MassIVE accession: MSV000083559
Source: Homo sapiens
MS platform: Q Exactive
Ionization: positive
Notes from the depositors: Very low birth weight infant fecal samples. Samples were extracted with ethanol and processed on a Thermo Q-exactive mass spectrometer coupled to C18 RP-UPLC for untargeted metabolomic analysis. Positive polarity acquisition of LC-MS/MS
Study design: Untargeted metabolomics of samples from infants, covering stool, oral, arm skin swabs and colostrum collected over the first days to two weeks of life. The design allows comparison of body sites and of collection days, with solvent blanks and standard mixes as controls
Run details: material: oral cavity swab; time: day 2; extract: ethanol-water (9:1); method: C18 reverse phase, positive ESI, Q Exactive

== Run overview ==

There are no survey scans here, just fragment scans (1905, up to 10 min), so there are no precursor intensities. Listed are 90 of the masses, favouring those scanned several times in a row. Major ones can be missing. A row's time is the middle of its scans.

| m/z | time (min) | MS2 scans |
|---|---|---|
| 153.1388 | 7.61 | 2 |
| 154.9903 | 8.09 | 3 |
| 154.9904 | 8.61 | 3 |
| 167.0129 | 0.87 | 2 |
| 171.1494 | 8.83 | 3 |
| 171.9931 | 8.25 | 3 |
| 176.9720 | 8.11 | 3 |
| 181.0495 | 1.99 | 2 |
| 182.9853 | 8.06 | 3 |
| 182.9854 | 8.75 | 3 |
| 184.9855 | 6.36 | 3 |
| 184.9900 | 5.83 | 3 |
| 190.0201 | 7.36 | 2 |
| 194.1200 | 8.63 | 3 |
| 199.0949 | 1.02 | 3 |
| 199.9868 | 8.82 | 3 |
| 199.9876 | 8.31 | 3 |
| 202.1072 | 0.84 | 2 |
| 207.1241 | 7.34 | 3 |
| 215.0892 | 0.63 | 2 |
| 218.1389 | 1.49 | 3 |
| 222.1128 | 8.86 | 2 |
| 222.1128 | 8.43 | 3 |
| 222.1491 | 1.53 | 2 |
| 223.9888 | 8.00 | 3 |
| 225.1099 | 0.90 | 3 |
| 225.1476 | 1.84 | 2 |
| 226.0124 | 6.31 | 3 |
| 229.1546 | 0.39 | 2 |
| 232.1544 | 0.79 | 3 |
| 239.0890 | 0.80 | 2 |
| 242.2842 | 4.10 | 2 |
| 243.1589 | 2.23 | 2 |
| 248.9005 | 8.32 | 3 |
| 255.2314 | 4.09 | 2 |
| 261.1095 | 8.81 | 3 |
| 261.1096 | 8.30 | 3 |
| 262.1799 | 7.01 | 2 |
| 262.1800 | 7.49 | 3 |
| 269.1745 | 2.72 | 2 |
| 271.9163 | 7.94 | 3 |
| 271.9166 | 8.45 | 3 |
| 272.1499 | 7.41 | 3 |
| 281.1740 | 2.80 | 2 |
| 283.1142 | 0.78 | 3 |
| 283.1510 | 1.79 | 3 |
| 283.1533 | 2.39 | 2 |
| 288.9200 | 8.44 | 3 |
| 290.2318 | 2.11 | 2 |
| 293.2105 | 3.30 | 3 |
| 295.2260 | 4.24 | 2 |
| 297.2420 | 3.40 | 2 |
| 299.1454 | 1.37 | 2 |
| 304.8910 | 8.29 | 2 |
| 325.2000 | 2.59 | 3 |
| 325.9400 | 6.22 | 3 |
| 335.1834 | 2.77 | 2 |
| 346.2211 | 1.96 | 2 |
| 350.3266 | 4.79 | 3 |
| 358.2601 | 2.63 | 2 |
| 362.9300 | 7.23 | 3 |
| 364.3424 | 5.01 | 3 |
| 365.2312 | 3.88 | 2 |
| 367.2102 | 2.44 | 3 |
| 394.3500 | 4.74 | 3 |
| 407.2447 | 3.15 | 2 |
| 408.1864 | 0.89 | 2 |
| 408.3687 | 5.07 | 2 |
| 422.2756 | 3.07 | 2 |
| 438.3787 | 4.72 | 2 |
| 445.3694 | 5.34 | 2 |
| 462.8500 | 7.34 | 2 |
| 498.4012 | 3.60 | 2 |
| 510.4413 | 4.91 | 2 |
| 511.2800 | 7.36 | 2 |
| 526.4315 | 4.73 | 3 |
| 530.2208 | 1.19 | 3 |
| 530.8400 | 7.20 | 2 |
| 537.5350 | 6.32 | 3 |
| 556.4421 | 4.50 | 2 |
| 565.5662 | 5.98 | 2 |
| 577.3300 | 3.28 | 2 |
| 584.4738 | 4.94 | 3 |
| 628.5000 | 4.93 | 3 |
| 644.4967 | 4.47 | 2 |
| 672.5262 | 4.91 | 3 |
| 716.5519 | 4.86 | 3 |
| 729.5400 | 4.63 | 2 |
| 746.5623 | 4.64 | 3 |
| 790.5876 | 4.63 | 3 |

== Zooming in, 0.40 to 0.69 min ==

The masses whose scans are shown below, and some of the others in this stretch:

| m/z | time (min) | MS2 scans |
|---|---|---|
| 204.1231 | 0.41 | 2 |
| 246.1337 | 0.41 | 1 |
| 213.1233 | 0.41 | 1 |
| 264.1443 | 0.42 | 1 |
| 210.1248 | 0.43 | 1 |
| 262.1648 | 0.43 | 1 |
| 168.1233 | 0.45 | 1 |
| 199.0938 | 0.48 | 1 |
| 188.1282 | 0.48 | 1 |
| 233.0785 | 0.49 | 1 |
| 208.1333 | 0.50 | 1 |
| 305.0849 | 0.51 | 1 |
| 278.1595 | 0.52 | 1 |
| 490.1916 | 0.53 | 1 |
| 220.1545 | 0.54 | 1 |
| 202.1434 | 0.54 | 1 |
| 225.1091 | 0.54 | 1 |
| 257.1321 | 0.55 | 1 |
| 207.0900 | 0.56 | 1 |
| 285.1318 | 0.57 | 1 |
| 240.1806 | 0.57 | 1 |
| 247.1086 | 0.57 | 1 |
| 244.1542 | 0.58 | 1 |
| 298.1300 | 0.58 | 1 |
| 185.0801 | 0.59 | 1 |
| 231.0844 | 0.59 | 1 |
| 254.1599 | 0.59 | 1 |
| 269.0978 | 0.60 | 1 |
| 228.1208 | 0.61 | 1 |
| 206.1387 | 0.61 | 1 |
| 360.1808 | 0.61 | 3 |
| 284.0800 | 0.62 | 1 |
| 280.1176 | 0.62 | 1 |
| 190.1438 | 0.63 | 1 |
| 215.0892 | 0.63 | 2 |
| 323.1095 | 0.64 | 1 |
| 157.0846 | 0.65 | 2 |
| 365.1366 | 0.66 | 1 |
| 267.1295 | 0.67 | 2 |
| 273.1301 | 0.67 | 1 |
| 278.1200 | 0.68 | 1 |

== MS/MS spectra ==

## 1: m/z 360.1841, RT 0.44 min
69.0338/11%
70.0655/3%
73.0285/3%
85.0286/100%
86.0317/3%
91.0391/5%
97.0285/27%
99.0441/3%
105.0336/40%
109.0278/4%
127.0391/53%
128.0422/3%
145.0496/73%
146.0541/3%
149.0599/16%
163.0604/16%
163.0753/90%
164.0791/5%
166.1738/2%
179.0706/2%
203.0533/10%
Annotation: Best ion formula, uncertain: C13H30NO10+. A better scan would help confirm this. Confidence 0.70.
Fragment ions: 163.0753: C10H11O2+; 163.0604: C6H11O5+; 149.0599: C9H9O2+; 145.0496: C6H9O4+; 127.0391: C6H7O3+; 105.0336: C7H5O+; 97.0285: C5H5O2+; 91.0391: C3H7O3+; 85.0286: C4H5O2+; 69.0338: C4H5O+

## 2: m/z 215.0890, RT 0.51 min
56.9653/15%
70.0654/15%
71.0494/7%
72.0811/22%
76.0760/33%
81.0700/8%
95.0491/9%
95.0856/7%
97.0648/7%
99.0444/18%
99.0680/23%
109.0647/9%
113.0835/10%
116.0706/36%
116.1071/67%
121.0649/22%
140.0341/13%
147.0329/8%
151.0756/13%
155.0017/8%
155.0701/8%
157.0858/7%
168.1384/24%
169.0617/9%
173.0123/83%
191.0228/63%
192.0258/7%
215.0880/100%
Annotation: Small ions: 140.0341 C6H6NO3+, 76.0760 C3H10NO+, 72.0811 C4H10N+, 71.0494 C4H7O+, 70.0654 C4H8N+. Possible markers: 70.0654 (proline immonium). No confident formula. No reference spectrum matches.

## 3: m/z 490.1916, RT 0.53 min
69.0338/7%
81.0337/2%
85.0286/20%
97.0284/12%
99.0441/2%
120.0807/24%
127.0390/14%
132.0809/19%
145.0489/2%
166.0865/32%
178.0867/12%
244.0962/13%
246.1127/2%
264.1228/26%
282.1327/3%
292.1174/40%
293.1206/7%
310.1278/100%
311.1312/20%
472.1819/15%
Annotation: Ion C21H32NO12+, likely [M+H]+ of C21H31NO12; structure open. Confidence 0.99. Class: Carboxylic acids and derivatives.
Possible structures for C21H31NO12 [M+H]+ (probability): 0.24 O=C(O)C(Cc1ccccc1)NCC1(O)OCC(O)C(OC2OC(CO)C(O)C(O)C2O)C1O; 0.06 O=C(O)C(Cc1ccccc1)NCC1(O)OC(CO)C(OC2OC(CO)C(O)C(O)C2O)C1O (in silico); 0.70 none of these
Fragment ions: 472.1819: C21H30NO11+; 310.1278: C15H20NO6+; 292.1174: C15H18NO5+; 264.1228: C14H18NO4+; 244.0962: C14H14NO3+; 178.0867: C10H12NO2+; 166.0865: C9H12NO2+; 132.0809: C9H10N+; 127.0390: C6H7O3+; 120.0807: C8H10N+; 97.0284: C5H5O2+; 85.0286: C4H5O2+; 69.0338: C4H5O+

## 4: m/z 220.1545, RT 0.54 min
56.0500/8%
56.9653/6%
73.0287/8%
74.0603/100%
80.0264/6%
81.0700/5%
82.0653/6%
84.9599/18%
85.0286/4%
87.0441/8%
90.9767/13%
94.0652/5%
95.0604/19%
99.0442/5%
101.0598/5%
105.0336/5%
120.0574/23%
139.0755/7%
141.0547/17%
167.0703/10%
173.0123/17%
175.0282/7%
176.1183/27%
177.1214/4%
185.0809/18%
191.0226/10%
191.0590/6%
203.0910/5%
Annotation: Composition C10H22NO4+; not identified further. A better scan would help confirm this.

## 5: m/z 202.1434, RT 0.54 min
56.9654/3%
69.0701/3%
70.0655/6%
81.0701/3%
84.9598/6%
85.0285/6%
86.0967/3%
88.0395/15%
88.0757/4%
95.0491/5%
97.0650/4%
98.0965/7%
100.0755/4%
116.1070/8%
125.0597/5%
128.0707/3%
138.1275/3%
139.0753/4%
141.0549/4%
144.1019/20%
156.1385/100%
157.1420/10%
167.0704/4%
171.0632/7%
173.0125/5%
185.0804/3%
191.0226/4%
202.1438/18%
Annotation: Ion C10H20NO3+, likely [M+H]+ of C10H19NO3; structure open. A better scan would help confirm this. Confidence 0.90.
Possible structures for C10H19NO3 [M+H]+ (probability): 0.12 CCC(C)C(NCCC(C)=O)C(=O)O (in silico); 0.08 CC(=O)CCNC(CC(C)C)C(=O)O (in silico); 0.03 N-(5-Methyl-3-oxohexyl)alanine, CC(C)CC(=O)CCNC(C)C(=O)O; 0.77 none of these
Fragment ions: 202.1438: C10H20NO3+ (precursor); 156.1385: C9H18NO+; 144.1019: C7H14NO2+; 139.0753: C8H11O2+; 125.0597: C7H9O2+; 116.1070: C6H14NO+; 98.0965: C6H12N+; 97.0650: C6H9O+; 95.0491: C6H7O+; 88.0757: C4H10NO+; 88.0395: C3H6NO2+; 85.0285: C4H5O2+; 70.0655: C4H8N+

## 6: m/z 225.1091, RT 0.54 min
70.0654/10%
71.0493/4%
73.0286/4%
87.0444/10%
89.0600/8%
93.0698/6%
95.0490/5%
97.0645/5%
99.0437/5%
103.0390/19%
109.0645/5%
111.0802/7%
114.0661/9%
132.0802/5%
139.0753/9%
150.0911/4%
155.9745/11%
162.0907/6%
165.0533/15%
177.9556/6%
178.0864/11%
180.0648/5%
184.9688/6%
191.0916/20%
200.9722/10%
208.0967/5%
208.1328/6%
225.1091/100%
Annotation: Small ions: 132.0802 C9H10N+, 103.0390 C4H7O3+, 89.0600 C4H9O2+, 87.0444 C4H7O2+, 73.0286 C3H5O2+. Possible markers: 89.0600 (polyethylene glycol unit). No confident formula. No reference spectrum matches.

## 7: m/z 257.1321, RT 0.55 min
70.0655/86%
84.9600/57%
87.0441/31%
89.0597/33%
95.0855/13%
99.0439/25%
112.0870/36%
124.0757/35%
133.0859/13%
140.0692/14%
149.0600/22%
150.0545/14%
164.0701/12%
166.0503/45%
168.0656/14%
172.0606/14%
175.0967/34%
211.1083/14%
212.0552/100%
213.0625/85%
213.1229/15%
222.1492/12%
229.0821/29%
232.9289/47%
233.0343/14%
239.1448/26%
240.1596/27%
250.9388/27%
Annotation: Small ions: 95.0855 C7H11+, 89.0597 C4H9O2+, 87.0441 C4H7O2+, 70.0655 C4H8N+. Possible markers: 89.0597 (polyethylene glycol unit), 70.0655 (proline immonium). No confident formula. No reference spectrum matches.

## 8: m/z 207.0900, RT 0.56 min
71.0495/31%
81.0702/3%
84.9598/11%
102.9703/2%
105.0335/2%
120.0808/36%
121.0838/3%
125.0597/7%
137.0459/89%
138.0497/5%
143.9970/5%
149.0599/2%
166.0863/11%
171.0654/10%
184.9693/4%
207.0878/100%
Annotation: Ion C9H11N4O2+, likely [M+H]+ of C9H10N4O2; structure open. Confidence 0.81.
Fragment ions: 207.0878: C9H11N4O2+ (precursor); 137.0459: C5H5N4O+; 125.0597: C7H9O2+; 120.0808: C8H10N+; 71.0495: C4H7O+

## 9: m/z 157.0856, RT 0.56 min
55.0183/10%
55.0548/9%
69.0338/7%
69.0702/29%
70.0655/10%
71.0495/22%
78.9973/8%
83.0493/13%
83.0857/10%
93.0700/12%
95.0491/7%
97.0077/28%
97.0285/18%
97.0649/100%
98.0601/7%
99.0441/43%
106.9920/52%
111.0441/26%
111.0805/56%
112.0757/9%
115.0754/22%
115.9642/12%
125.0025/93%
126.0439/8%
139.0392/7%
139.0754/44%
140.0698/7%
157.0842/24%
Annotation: Neutral losses: H2O to 139.0754, CH2O2 to 111.0805, C2H6O to 111.0441, C2H4O2 to 97.0649. Small ions: 93.0700 C7H9+, 83.0857 C6H11+, 71.0495 C4H7O+, 69.0702 C5H9+, 69.0338 C4H5O+, 55.0548 C4H7+, 55.0183 C3H3O+. No confident formula. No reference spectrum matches.

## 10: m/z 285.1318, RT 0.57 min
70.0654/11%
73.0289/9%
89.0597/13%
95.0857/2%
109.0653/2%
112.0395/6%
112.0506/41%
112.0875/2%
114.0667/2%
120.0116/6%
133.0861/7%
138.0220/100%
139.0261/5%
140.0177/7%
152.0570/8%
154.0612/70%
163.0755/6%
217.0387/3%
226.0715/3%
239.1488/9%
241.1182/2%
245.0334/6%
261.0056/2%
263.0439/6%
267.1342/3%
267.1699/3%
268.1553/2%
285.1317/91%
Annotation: Small ions: 112.0395 C5H6NO2+, 89.0597 C4H9O2+, 73.0289 C3H5O2+, 70.0654 C4H8N+. No confident formula. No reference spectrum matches.

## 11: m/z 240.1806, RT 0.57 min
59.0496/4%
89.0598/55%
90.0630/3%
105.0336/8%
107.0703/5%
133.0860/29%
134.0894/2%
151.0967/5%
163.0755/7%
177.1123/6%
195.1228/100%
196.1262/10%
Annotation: [M+NH4]+ of C10H22O5, probably 3,6,9,12-Tetraoxatetradecan-1-ol, CCOCCOCCOCCOCCO. Confidence 0.73.
Possible structures for C10H22O5 [M+NH4]+ (probability): 0.73 3,6,9,12-Tetraoxatetradecan-1-ol, CCOCCOCCOCCOCCO; 0.27 none of these
Fragment ions: 195.1228: C8H19O5+; 177.1123: C8H17O4+; 151.0967: C6H15O4+ (piece *OCCOCCOCCO); 107.0703: C4H11O3+ (piece *OCCOCCO); 89.0598: C4H9O2+; 59.0496: C3H7O+

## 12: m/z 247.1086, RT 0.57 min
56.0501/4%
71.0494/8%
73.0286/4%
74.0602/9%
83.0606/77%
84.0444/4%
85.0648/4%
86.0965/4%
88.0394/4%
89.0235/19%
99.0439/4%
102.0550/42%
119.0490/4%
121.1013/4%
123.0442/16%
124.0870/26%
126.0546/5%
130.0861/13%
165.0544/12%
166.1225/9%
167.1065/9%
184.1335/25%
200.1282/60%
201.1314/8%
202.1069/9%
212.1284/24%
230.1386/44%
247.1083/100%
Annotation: Ion C13H15N2O3+, likely [M+H]+ of C13H14N2O3; structure open.

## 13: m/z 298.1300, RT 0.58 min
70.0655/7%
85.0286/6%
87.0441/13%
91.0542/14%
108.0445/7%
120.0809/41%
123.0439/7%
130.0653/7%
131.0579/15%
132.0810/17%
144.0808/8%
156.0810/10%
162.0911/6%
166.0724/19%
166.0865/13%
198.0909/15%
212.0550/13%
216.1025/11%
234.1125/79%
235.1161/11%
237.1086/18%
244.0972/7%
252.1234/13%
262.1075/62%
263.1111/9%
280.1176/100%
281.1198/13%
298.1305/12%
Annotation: Ion C14H20NO6+, likely [M+H]+ of C14H19NO6; structure open. Confidence 0.96.
Possible structures for C14H19NO6 [M+H]+ (probability): 0.24 O=C(O)C(Cc1ccccc1)NCC1(O)OCC(O)C1O; 0.19 O=C(O)C(Cc1ccccc1)NCC(=O)C(O)C(O)CO; 0.57 none of these
Fragment ions: 298.1305: C14H20NO6+ (precursor); 280.1176: C14H18NO5+; 262.1075: C14H16NO4+; 252.1234: C13H18NO4+; 244.0972: C14H14NO3+; 234.1125: C13H16NO3+; 216.1025: C13H14NO2+; 212.0550: C9H10NO5+; 198.0909: C13H12NO+; 166.0865: C9H12NO2+; 162.0911: C10H12NO+; 156.0810: C11H10N+; 144.0808: C10H10N+; 132.0810: C9H10N+; 130.0653: C9H8N+; 123.0439: C7H7O2+; 120.0809: C8H10N+; 108.0445: C6H6NO+; 91.0542: C7H7+; 87.0441: C4H7O2+; 85.0286: C4H5O2+; 70.0655: C4H8N+

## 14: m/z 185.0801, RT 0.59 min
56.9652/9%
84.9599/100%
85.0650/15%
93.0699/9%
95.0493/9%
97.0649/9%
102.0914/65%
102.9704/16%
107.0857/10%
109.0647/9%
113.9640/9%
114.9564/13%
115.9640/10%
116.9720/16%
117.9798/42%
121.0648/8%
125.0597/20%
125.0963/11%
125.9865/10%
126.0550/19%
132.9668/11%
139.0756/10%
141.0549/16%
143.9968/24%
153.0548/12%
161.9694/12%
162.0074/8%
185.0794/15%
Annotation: Composition C9H13O4+; not identified further. A better scan would help confirm this. Some main peaks are unassigned, so the spectrum may be mixed.

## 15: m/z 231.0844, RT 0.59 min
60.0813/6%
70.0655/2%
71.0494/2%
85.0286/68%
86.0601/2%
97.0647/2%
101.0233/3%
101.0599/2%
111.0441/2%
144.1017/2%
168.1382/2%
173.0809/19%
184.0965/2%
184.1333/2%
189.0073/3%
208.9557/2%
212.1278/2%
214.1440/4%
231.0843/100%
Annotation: Ion C8H16NaO6+, likely [M+Na]+ of C8H16O6; structure open. A better scan would help confirm this. Confidence 0.87.
Fragment ions: 231.0843: C8H16NaO6+ (precursor); 173.0809: C8H13O4+; 101.0233: C4H5O3+; 85.0286: C4H5O2+

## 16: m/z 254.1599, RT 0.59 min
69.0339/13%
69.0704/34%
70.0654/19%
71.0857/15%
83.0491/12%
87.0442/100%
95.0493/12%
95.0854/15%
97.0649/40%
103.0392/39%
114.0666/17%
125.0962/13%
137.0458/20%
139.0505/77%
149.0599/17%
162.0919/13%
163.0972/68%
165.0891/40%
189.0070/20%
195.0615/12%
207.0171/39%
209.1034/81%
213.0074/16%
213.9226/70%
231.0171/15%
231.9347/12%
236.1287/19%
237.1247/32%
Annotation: Ion C10H24NO6+, likely [M+NH4]+ of C10H20O6; structure open. A better scan would help confirm this. Confidence 0.79.
Fragment ions: 209.1034: C8H17O6+; 163.0972: C7H15O4+; 125.0962: C8H13O+; 103.0392: C4H7O3+; 97.0649: C6H9O+; 95.0854: C7H11+; 95.0493: C6H7O+; 87.0442: C4H7O2+; 83.0491: C5H7O+; 71.0857: C5H11+; 69.0704: C5H9+; 69.0339: C4H5O+

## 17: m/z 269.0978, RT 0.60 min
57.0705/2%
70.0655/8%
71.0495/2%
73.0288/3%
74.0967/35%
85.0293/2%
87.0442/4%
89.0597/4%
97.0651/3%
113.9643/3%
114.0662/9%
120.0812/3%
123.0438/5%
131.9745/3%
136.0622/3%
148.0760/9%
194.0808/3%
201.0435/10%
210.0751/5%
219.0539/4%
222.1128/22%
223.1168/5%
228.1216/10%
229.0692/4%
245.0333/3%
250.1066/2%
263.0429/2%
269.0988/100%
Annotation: Small ions: 120.0812 C8H10N+, 89.0597 C4H9O2+, 87.0442 C4H7O2+, 85.0293 C4H5O2+, 73.0288 C3H5O2+, 57.0705 C4H9+. No confident formula. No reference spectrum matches.

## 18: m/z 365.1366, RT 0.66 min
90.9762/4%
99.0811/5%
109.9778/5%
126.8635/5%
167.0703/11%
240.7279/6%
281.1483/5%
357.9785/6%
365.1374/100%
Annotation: Best ion formula, uncertain: C20H22NaO5+. A better scan would help confirm this.

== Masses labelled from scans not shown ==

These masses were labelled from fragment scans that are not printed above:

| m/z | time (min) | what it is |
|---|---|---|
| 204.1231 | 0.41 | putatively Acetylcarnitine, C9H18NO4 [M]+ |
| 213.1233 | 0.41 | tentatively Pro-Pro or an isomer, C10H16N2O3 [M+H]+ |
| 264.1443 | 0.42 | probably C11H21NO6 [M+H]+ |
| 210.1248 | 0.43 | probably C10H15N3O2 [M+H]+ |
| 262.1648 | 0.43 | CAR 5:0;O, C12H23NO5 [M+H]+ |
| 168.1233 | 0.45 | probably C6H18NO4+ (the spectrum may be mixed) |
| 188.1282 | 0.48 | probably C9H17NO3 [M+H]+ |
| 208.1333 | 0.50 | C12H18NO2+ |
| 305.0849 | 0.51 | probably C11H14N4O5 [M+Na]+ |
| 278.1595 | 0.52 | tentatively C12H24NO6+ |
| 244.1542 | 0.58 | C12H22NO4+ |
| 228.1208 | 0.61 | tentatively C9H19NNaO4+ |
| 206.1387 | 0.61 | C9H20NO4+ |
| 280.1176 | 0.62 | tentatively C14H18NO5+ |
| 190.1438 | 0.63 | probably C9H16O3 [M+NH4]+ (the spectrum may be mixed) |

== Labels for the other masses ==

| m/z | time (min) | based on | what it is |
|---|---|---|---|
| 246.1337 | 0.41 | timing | probably [M+H-H2O]+ of the molecule that gives 264.1443 (C11H21NO6) |
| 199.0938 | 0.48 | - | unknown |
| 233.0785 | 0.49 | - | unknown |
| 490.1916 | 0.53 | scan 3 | probably C21H31NO12 [M+H]+ |
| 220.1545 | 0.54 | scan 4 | probably C10H22NO4+ |
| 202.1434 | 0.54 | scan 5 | probably C10H19NO3 [M+H]+ |
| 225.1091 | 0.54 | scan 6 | unknown |
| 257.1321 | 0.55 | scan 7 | unknown |
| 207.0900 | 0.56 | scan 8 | probably C9H10N4O2 [M+H]+ |
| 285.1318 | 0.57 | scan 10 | unknown |
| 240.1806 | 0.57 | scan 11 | likely 3,6,9,12-Tetraoxatetradecan-1-ol, C10H22O5 [M+NH4]+, usually a lab contaminant |
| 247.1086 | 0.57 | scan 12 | probably C13H14N2O3 [M+H]+ |
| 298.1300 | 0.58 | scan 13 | probably C14H19NO6 [M+H]+ |
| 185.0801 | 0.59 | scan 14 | probably C9H13O4+ (the spectrum may be mixed) |
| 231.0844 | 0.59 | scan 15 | probably C8H16O6 [M+Na]+ |
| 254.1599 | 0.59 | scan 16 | probably C10H20O6 [M+NH4]+ |
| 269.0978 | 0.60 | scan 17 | unknown |
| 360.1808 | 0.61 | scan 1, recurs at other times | tentatively C13H30NO10+ (perhaps background, or a peak's tail) |
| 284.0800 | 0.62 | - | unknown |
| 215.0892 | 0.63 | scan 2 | unknown |
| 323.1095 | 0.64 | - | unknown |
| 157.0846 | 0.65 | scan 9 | unknown |
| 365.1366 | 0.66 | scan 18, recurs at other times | tentatively C20H22NaO5+ (perhaps background, or a peak's tail) |
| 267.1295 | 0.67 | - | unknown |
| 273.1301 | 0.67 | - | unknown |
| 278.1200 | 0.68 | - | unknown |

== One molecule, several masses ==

- At 0.42 min, 2 masses probably come from one molecule, C11H21NO6: 264.1443 [M+H]+ and 246.1337 [M+H-H2O]+.